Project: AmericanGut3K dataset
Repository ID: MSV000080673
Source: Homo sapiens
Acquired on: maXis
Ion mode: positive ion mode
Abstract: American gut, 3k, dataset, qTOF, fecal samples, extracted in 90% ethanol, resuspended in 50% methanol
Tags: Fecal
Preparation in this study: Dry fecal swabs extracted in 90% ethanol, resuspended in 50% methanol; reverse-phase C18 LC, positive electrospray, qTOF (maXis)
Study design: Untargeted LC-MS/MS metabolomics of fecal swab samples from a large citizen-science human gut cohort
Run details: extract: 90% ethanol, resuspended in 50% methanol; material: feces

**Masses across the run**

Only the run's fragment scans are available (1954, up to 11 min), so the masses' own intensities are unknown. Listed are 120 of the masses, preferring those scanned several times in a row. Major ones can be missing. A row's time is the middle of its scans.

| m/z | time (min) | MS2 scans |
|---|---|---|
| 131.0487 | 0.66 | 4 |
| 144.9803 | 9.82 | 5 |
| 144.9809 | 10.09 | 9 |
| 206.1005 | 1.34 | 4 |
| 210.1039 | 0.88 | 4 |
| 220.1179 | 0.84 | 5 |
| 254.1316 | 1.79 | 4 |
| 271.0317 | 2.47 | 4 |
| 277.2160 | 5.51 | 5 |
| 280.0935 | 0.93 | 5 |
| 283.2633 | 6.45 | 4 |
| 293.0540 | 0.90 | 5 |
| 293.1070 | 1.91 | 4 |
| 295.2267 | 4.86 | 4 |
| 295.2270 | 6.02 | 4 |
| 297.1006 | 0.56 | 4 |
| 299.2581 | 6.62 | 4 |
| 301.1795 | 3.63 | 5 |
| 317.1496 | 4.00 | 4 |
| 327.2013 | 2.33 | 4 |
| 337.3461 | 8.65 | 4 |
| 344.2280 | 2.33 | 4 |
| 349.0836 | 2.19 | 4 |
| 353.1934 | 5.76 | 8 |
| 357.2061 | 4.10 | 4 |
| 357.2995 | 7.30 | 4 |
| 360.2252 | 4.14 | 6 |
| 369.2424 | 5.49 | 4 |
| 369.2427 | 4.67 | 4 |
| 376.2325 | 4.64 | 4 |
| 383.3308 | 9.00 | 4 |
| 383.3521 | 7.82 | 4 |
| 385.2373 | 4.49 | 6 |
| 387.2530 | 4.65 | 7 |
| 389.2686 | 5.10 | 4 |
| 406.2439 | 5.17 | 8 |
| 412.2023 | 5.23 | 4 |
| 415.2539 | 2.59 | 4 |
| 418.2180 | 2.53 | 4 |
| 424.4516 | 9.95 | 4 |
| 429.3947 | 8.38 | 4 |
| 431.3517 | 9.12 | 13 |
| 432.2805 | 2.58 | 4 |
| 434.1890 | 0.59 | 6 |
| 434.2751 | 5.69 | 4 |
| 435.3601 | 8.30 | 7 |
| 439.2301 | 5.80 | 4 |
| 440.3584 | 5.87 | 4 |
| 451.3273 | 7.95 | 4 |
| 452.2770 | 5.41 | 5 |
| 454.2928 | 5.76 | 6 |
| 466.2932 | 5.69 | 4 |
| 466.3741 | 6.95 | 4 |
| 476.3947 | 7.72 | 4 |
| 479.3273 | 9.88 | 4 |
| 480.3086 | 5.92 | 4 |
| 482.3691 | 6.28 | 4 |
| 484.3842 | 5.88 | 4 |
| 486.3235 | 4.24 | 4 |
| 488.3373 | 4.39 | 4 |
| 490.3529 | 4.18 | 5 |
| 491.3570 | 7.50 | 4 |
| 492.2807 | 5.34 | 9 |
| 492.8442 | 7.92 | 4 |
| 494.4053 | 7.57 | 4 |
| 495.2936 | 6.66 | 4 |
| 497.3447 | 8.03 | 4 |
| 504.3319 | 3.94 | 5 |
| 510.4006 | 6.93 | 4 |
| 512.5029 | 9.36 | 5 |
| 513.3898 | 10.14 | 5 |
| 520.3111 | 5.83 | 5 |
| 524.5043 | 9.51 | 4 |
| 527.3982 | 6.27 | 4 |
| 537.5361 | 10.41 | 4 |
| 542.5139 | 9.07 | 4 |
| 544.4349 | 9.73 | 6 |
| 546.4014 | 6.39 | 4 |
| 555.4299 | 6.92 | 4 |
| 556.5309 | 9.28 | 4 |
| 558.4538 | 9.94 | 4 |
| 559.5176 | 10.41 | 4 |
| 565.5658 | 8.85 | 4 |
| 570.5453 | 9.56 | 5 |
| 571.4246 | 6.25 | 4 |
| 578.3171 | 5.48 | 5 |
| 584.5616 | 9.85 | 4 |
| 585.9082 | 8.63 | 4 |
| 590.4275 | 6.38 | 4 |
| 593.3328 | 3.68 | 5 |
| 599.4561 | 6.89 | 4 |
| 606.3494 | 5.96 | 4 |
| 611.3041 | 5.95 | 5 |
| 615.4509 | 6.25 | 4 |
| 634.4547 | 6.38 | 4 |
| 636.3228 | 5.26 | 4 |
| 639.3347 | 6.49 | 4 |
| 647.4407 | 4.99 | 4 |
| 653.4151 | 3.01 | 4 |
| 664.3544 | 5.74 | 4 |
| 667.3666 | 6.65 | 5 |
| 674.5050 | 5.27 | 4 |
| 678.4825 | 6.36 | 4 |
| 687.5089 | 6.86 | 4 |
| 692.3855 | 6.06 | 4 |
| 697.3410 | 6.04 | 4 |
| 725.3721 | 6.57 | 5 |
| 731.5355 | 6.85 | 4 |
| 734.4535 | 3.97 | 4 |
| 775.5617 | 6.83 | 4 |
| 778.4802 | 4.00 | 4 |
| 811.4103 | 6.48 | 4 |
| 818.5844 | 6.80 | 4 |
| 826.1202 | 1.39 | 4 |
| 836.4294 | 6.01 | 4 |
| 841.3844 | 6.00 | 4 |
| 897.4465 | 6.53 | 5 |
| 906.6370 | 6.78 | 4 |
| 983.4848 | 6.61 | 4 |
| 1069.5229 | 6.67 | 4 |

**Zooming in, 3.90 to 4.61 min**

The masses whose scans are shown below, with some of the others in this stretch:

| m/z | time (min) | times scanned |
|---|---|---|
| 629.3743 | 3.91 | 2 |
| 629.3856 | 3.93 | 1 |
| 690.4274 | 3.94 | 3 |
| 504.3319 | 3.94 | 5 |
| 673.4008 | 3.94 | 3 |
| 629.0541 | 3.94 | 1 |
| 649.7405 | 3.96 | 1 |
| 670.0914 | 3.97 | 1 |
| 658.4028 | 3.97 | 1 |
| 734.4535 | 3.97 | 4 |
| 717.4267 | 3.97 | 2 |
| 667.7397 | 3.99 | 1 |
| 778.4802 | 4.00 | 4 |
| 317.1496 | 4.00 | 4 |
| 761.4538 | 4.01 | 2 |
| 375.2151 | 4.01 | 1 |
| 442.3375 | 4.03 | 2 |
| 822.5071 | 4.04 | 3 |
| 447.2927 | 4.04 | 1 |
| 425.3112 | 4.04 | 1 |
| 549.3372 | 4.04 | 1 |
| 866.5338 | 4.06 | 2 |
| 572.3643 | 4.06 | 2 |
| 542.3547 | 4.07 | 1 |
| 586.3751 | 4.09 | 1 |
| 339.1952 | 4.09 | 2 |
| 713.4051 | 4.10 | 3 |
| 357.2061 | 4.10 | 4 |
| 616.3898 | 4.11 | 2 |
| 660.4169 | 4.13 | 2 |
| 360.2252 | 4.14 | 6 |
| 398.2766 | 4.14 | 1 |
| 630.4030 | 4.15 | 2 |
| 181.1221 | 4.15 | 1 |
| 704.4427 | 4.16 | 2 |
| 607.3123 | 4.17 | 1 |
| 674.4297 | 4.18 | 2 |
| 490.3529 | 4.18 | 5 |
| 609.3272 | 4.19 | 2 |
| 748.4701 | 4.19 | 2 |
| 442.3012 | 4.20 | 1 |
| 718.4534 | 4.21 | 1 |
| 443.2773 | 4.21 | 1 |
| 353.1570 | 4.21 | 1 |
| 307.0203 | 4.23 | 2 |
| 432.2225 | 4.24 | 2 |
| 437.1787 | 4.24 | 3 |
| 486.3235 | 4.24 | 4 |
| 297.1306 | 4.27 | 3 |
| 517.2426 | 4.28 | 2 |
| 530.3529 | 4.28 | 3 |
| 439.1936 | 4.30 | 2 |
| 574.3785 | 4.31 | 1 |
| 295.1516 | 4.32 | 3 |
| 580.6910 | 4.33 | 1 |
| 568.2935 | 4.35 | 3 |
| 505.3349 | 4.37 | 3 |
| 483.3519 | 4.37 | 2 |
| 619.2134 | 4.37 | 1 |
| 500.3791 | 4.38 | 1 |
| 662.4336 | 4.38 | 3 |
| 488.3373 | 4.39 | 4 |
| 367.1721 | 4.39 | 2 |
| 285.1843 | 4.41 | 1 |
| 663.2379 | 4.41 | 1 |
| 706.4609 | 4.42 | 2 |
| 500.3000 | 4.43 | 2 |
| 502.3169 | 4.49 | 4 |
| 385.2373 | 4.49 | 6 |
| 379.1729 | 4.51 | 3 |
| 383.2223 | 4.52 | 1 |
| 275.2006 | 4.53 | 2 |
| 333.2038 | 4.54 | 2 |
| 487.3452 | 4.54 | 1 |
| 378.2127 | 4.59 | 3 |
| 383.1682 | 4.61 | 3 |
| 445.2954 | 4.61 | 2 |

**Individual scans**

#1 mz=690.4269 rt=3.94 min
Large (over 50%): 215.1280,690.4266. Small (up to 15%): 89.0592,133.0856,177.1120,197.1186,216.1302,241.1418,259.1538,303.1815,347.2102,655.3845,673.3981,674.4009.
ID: Fragments: 673.3981 C31H61O15+, 259.1538 C13H23O5+, 215.1280 C11H19O4+. Likely formula C31H60O15 ([M+NH4]+, ion C31H64NO15+).
Ranked candidates for C31H60O15 [M+NH4]+: O=C(O)CCCCCCCC(=O)OCCOCCOCCOCCOCCOCCOCCOCCOCCOCCOCCO (in silico), p=19%; none of these, p=81%

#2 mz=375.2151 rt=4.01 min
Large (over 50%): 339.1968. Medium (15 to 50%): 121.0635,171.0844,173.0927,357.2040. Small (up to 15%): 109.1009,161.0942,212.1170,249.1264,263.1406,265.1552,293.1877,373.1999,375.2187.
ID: Precursor loses H2O to 357.2040. Assigned product ions: 357.2040 C22H29O4+, 339.1968 C22H27O3+, 121.0635 C8H9O+. Likely formula C22H30O5 ([M+H]+, ion C22H31O5+).
Ranked candidates for C22H30O5 [M+H]+: methylprednisolone, CC1CC2C(C(O)CC3(C)C2CCC3(O)C(=O)CO)C2(C)C=CC(=O)C=C12, p=12%; CC1CC2C3CC=C4CC(=O)C=CC4(C)C3C(O)CC2(C)C1(O)C(=O)CO (in silico), p=5%; CC12C=CC(=O)C=C1CC(O)C1C2CCC2(C)C1CCC2(O)CCC(=O)O, p=4%; none of these, p=79%

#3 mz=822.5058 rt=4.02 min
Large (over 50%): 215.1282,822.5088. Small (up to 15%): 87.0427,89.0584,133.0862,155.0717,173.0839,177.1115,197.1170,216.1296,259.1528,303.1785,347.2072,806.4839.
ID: Assigned product ions: 347.2072 C17H31O7+, 303.1785 C15H27O6+, 259.1528 C13H23O5+, 215.1282 C11H19O4+, 197.1170 C11H17O3+. Likely formula C37H72O18 ([M+NH4]+, ion C37H76NO18+).
Ranked candidates for C37H72O18 [M+NH4]+: O=C(O)CCCCCCCC(=O)OCCOCCOCCOCCOCCOCCOCCOCCOCCOCCOCCOCCOCCOCCO (in silico), p=19%; none of these, p=81%

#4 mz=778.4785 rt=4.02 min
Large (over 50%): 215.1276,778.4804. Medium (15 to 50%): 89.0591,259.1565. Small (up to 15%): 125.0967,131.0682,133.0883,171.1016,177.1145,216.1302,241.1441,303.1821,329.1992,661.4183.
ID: Assigned product ions: 661.4183 C34H61O12+, 241.1441 C13H21O4+, 215.1276 C11H19O4+, 171.1016 C9H15O3+, 125.0967 C8H13O+, 89.0591 C4H9O2+. Composition C35H72NO17+; not identified further.

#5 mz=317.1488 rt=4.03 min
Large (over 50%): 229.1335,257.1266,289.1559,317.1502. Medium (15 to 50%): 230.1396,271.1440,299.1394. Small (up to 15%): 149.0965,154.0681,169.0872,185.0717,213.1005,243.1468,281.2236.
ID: Peaks explained: 257.1266 C15H17N2O2+, 229.1335 C14H17N2O+. Likely formula C17H20N2O4 ([M+H]+, ion C17H21N2O4+).
Ranked candidates for C17H20N2O4 [M+H]+: C=CC1=C(C)C(=O)NC1=Cc1[nH]c(OC)c(CCC(=O)O)c1C, p=6%; CC(=O)c1c(O)[nH]c(C=C2N=C(C)C(CCC(=O)O)=C2C)c1C, p=4%; none of these, p=90%

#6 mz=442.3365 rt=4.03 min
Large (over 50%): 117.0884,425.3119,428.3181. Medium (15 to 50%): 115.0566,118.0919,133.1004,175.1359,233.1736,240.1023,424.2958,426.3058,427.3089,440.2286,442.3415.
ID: Assigned ions: 426.3058 C20H44NO8+, 425.3119 C21H45O8+, 233.1736 C12H25O4+. Ion formula probably C21H48NO8+.

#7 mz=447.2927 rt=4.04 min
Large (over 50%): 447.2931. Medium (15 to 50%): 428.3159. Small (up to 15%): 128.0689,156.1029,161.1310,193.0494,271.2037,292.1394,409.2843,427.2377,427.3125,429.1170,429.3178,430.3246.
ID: Ion formula probably C21H44NaO8+. Another ion of the same compound would help confirm this.

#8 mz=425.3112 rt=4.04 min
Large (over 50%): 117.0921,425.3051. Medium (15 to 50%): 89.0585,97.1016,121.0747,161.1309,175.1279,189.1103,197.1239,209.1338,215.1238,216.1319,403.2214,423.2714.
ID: Ion formula probably C21H45O8+. This scan alone may not settle the call.

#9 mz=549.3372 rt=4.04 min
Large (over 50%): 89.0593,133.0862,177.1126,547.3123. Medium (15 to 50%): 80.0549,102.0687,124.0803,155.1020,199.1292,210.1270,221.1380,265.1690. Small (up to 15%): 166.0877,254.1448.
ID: Fragments with one fitting formula: 89.0593 C4H9O2+.

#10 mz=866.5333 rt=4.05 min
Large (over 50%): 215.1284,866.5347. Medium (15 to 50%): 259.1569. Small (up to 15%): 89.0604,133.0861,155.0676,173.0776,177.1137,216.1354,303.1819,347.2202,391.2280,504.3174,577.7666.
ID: Composition C39H80NO19+; not identified further. This scan alone may not settle the call.

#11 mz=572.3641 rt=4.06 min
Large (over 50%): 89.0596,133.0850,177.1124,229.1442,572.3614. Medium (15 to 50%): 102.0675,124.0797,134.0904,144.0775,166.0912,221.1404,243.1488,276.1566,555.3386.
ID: Assigned product ions: 555.3386 C26H51O12+, 229.1442 C12H21O4+, 89.0596 C4H9O2+. Composition C26H54NO12+; not identified further.

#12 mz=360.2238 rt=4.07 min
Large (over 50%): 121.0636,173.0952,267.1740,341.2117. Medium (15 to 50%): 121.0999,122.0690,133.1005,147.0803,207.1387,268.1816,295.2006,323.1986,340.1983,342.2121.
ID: Precursor loses H2O to 342.2121.

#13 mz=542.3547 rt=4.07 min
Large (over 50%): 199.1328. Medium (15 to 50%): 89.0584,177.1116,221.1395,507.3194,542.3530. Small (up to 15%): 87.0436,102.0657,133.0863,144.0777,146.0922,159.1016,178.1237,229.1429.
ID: Ion formula probably C25H52NO11+. This scan alone may not settle the call.

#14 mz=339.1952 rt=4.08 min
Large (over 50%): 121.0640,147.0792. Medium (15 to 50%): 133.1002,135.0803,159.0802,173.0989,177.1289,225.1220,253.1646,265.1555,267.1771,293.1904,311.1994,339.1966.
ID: Appears at about the same time as scan 2, and together they fit one molecule, C22H30O5, as [M+H]+ there and [M+H-2H2O]+ here. So this ion is probably C22H27O3+.

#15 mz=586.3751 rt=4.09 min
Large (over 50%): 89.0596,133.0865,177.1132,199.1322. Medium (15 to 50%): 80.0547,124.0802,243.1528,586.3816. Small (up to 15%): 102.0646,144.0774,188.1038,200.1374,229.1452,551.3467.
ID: Ion formula probably C27H56NO12+. This scan alone may not settle the call.

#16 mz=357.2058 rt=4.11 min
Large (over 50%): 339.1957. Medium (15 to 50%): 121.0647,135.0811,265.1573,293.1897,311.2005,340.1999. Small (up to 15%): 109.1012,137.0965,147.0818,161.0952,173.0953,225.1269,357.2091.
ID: Assigned ions: 339.1957 C22H27O3+, 311.2005 C21H27O2+, 121.0647 C8H9O+. Composition C22H29O4+; not identified further. Likely class: Steroids and steroid derivatives.

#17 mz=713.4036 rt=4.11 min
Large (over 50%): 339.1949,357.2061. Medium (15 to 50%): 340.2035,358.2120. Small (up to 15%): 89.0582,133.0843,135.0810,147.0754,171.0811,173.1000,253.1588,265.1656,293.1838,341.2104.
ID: Fragments: 357.2061 C22H29O4+, 341.2104 C22H29O3+, 339.1949 C22H27O3+. Ion formula probably C44H57O8+.

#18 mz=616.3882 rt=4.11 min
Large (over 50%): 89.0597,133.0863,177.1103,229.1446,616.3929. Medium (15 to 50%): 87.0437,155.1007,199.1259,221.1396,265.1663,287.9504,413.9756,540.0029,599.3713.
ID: Ion formula probably C28H58NO13+. This scan alone may not settle the call. Much of the strong signal is not assigned to this ion.

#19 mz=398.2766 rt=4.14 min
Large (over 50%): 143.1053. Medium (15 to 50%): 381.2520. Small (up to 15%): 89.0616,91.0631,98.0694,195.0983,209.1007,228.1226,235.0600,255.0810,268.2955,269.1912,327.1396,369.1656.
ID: Ion formula probably C18H40NO8+. This scan alone may not settle the call.

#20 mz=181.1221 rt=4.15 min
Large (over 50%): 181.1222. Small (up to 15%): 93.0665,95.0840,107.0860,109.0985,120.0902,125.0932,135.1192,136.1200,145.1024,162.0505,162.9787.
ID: Composition C11H17O2+; not identified further.

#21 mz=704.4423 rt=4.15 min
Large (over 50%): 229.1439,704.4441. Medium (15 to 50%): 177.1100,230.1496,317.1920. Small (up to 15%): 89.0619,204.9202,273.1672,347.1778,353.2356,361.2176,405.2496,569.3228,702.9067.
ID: Likely formula C32H62O15 ([M+NH4]+, ion C32H66NO15+). This scan alone may not settle the call.
Ranked candidates for C32H62O15 [M+NH4]+: O=C(O)CCCCCCCCC(=O)OCCOCCOCCOCCOCCOCCOCCOCCOCCOCCOCCO (in silico), p=10%; O=C(CCCCCCCCC(=O)OCCOCCOCCOCCOCCOCCO)OCCOCCOCCOCCOCCO (in silico), p=3%; none of these, p=87%

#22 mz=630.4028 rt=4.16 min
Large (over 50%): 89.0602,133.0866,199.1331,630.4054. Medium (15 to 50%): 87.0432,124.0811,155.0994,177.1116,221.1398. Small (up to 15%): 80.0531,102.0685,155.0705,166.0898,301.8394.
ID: Ion formula probably C29H60NO13+. This scan alone may not settle the call.

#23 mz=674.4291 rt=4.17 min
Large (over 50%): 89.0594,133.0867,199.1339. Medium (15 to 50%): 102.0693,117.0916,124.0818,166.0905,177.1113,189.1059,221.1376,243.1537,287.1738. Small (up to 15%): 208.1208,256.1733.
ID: Ion formula probably C31H64NO14+. This scan alone may not settle the call.

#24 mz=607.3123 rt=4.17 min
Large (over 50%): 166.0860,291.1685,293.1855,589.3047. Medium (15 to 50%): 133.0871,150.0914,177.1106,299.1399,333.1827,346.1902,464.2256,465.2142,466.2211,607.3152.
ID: Likely formula C33H42N4O7 ([M+H]+, ion C33H43N4O7+). This scan alone may not settle the call.

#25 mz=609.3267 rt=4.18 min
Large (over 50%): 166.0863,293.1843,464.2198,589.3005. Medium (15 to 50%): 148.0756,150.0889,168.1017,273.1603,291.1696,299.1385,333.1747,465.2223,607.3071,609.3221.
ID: Assigned ions: 293.1843 C16H25N2O3+, 166.0863 C9H12NO2+. Likely formula C33H44N4O7 ([M+H]+, ion C33H45N4O7+).

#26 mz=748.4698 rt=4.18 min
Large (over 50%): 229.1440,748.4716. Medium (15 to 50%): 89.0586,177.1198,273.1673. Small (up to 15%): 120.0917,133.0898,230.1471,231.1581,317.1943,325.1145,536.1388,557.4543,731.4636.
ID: Likely formula C34H66O16 ([M+NH4]+, ion C34H70NO16+). This scan alone may not settle the call.
Ranked candidates for C34H66O16 [M+NH4]+: O=C(O)CCCCCCCCC(=O)OCCOCCOCCOCCOCCOCCOCCOCCOCCOCCOCCOCCO (in silico), p=6%; O=C(CCCCCCCCC(=O)OCCOCCOCCOCCOCCOCCO)OCCOCCOCCOCCOCCOCCO (in silico), p=5%; none of these, p=89%

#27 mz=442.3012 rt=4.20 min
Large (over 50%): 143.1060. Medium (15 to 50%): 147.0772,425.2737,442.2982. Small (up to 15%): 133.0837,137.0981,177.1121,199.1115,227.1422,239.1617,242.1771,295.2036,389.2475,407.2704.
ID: Precursor loses NH3 to 425.2737. [M+NH4]+ of C20H40O9; best candidate, uncertain: CCCCCC(=O)OCCOCCOCCOCCOCCOCCOCCO. This scan alone may not settle the call.
Ranked candidates for C20H40O9 [M+NH4]+: CCCCCC(=O)OCCOCCOCCOCCOCCOCCOCCO, p=69%; none of these, p=31%

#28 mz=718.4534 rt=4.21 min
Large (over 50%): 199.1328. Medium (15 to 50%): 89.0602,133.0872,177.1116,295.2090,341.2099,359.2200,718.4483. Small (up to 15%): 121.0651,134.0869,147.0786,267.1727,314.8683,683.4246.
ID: Ion formula probably C33H68NO15+. This scan alone may not settle the call.

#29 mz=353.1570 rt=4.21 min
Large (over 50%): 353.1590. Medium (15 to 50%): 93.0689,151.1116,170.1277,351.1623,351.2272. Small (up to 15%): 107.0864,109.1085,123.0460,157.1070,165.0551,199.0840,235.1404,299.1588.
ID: Fragments with one fitting formula: 93.0689 C7H9+.

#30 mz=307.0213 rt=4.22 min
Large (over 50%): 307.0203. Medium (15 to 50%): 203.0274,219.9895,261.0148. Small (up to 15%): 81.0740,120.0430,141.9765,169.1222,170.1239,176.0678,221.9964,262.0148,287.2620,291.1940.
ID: Precursor loses CH2O2 to 261.0148. Ion formula probably C13H11N2O3S2+.

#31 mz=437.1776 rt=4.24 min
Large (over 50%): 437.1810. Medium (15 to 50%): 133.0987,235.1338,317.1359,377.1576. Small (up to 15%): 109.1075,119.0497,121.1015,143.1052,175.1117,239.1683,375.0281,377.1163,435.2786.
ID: Precursor loses C2H4O2 to 377.1576. Fragments with one fitting formula: 121.1015 C9H13+.

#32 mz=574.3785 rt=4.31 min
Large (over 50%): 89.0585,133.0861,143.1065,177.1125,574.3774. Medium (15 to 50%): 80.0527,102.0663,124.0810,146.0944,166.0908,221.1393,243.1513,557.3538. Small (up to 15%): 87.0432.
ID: Likely formula C26H52O12 ([M+NH4]+, ion C26H56NO12+).
Ranked candidates for C26H52O12 [M+NH4]+: CCCCCC(=O)OCCOCCOCCOCCOCCOCCOCCOCCOCCOCCO, p=10%; none of these, p=90%

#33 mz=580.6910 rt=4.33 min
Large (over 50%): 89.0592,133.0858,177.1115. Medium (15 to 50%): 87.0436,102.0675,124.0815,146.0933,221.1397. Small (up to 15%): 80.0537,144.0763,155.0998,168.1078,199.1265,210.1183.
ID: Fragments with one fitting formula: 89.0592 C4H9O2+, 87.0436 C4H7O2+.

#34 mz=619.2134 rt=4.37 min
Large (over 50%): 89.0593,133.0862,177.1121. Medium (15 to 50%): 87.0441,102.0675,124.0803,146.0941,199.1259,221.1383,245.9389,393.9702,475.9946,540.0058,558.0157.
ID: Fragments with one fitting formula: 89.0593 C4H9O2+, 87.0441 C4H7O2+.

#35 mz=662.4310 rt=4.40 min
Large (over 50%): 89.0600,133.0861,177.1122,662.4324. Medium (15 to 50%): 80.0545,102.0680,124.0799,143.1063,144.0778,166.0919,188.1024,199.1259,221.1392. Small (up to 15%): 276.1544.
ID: Fragment formulas: 143.1063 C8H15O2+, 89.0600 C4H9O2+. Likely formula C30H60O14 ([M+NH4]+, ion C30H64NO14+).
Ranked candidates for C30H60O14 [M+NH4]+: CCCCCC(=O)OCCOCCOCCOCCOCCOCCOCCOCCOCCOCCOCCOCCO, p=13%; none of these, p=87%

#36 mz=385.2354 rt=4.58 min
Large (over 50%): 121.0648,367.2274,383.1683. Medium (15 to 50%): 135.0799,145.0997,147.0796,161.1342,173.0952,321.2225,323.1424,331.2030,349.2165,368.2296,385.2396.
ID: Assigned product ions: 367.2274 C24H31O3+, 121.0648 C8H9O+. Likely formula C24H32O4 ([M+H]+, ion C24H33O4+).
Ranked candidates for C24H32O4 [M+H]+: CC(CCC(=O)O)C1CCC2C3CCC4=CC(=O)C=CC4(C)C3CC(=O)C12C, p=29%; CC12C=CC(=O)C=C1CCC1C2CCC2(C)C1C1CCC1C2(O)CCC(=O)O, p=7%; none of these, p=64%

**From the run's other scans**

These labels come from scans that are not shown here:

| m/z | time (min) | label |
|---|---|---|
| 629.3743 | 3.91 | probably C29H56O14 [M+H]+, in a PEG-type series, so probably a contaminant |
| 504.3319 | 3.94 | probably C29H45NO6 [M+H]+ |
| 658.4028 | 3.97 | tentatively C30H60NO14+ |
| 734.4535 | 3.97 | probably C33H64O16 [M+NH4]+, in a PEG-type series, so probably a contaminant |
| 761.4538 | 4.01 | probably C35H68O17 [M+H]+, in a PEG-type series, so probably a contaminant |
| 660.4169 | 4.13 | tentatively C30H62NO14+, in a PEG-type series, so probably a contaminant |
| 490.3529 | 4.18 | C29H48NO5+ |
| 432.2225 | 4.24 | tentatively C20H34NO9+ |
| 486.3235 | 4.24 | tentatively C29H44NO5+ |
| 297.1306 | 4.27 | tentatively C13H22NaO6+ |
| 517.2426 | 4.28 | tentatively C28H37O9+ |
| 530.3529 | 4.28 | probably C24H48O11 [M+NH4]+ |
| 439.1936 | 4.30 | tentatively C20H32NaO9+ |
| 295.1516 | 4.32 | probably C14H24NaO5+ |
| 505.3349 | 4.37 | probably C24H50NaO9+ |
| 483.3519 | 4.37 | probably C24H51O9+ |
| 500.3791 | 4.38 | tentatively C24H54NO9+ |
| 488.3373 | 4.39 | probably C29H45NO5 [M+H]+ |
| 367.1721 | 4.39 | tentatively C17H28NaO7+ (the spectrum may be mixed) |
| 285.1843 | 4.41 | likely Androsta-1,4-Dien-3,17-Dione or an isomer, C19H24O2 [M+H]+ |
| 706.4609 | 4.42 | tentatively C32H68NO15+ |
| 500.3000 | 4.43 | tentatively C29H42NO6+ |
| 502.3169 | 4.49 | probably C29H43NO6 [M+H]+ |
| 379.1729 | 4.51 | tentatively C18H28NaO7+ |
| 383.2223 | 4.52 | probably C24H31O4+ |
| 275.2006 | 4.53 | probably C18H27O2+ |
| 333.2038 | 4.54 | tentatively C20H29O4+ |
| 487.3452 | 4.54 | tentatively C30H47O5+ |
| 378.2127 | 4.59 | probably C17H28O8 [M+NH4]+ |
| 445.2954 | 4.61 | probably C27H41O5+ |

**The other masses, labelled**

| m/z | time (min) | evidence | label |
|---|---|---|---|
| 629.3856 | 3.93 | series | probably a PEG-type polymer or detergent, one of a series 44.026 Da apart in neutral mass |
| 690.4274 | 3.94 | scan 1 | probably C31H60O15 [M+NH4]+, in a PEG-type series, so probably a contaminant |
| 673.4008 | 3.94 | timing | probably [M+H]+ of the molecule that gives 690.4274 (C31H60O15), in a PEG-type series, so probably a contaminant |
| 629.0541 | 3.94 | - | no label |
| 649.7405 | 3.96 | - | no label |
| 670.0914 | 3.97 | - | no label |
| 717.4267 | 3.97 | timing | probably [M+H]+ of the molecule that gives 734.4535 (C33H64O16), in a PEG-type series, so probably a contaminant |
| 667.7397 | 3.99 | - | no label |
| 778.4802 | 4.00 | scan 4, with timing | probably [M+NH4]+ of the molecule that gives 761.4538 (C35H68O17), in a PEG-type series, so probably a contaminant |
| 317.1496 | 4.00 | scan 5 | probably C17H20N2O4 [M+H]+ |
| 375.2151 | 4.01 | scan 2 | probably C22H30O5 [M+H]+ |
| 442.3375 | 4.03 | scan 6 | tentatively C21H48NO8+ |
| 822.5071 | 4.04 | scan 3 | probably C37H72O18 [M+NH4]+, in a PEG-type series, so probably a contaminant |
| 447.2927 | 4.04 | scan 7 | tentatively C21H44NaO8+ |
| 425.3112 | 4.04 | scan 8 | tentatively C21H45O8+ |
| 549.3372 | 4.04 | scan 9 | no label |
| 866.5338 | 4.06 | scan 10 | probably C39H80NO19+, in a PEG-type series, so probably a contaminant |
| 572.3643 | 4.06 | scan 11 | C26H54NO12+, in a PEG-type series, so probably a contaminant |
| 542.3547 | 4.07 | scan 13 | tentatively C25H52NO11+ |
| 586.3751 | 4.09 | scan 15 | tentatively C27H56NO12+ |
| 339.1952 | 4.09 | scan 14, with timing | probably [M+H-2H2O]+ of the molecule that gives 375.2151 (C22H30O5) |
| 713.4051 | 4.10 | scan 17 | tentatively C44H57O8+ |
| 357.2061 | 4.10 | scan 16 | C22H29O4+ |
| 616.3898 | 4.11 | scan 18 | tentatively C28H58NO13+ (the spectrum may be mixed), in a PEG-type series, so probably a contaminant |
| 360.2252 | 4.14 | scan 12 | no label |
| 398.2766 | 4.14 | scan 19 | tentatively C18H40NO8+ |
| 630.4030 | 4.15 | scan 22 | tentatively C29H60NO13+ |
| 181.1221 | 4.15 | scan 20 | probably C11H17O2+ |
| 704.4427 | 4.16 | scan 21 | probably C32H62O15 [M+NH4]+, in a PEG-type series, so probably a contaminant |
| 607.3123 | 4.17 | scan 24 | probably C33H42N4O7 [M+H]+ |
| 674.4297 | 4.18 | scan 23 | tentatively C31H64NO14+ |
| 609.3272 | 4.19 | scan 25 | probably C33H44N4O7 [M+H]+ |
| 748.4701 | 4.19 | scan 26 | probably C34H66O16 [M+NH4]+, in a PEG-type series, so probably a contaminant |
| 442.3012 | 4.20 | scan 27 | tentatively CCCCCC(=O)OCCOCCOCCOCCOCCOCCOCCO, C20H40O9 [M+NH4]+, usually a lab contaminant |
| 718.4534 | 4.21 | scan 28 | tentatively C33H68NO15+ |
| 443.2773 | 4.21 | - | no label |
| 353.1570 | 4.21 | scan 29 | no label |
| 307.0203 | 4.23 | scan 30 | tentatively C13H11N2O3S2+ |
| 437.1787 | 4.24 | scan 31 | no label |
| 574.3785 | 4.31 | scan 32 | probably C26H52O12 [M+NH4]+ |
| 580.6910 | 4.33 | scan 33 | no label |
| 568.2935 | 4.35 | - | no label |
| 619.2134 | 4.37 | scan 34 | no label |
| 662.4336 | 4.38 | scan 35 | probably C30H60O14 [M+NH4]+ |
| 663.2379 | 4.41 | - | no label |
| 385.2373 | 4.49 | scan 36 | probably C24H32O4 [M+H]+ |
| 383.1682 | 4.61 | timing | probably [M+Na]+ of the molecule that gives 378.2127 (C17H28O8) |

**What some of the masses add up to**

- At 3.94 min, 2 masses probably come from one molecule, C31H60O15, in a PEG-type series, so probably a contaminant: 690.4274 [M+NH4]+ and 673.4008 [M+H]+.
- At 3.97 min, 2 masses probably come from one molecule, C33H64O16, in a PEG-type series, so probably a contaminant: 734.4535 [M+NH4]+ and 717.4267 [M+H]+.
- At 4.01 min, 2 masses probably come from one molecule, C35H68O17, in a PEG-type series, so probably a contaminant: 761.4538 [M+H]+ and 778.4802 [M+NH4]+.
- At 4.01 min, 2 masses probably come from one molecule, C22H30O5: 375.2151 [M+H]+ and 339.1952 [M+H-2H2O]+.
- At 4.59 min, 2 masses probably come from one molecule, C17H28O8: 378.2127 [M+NH4]+ and 383.1682 [M+Na]+.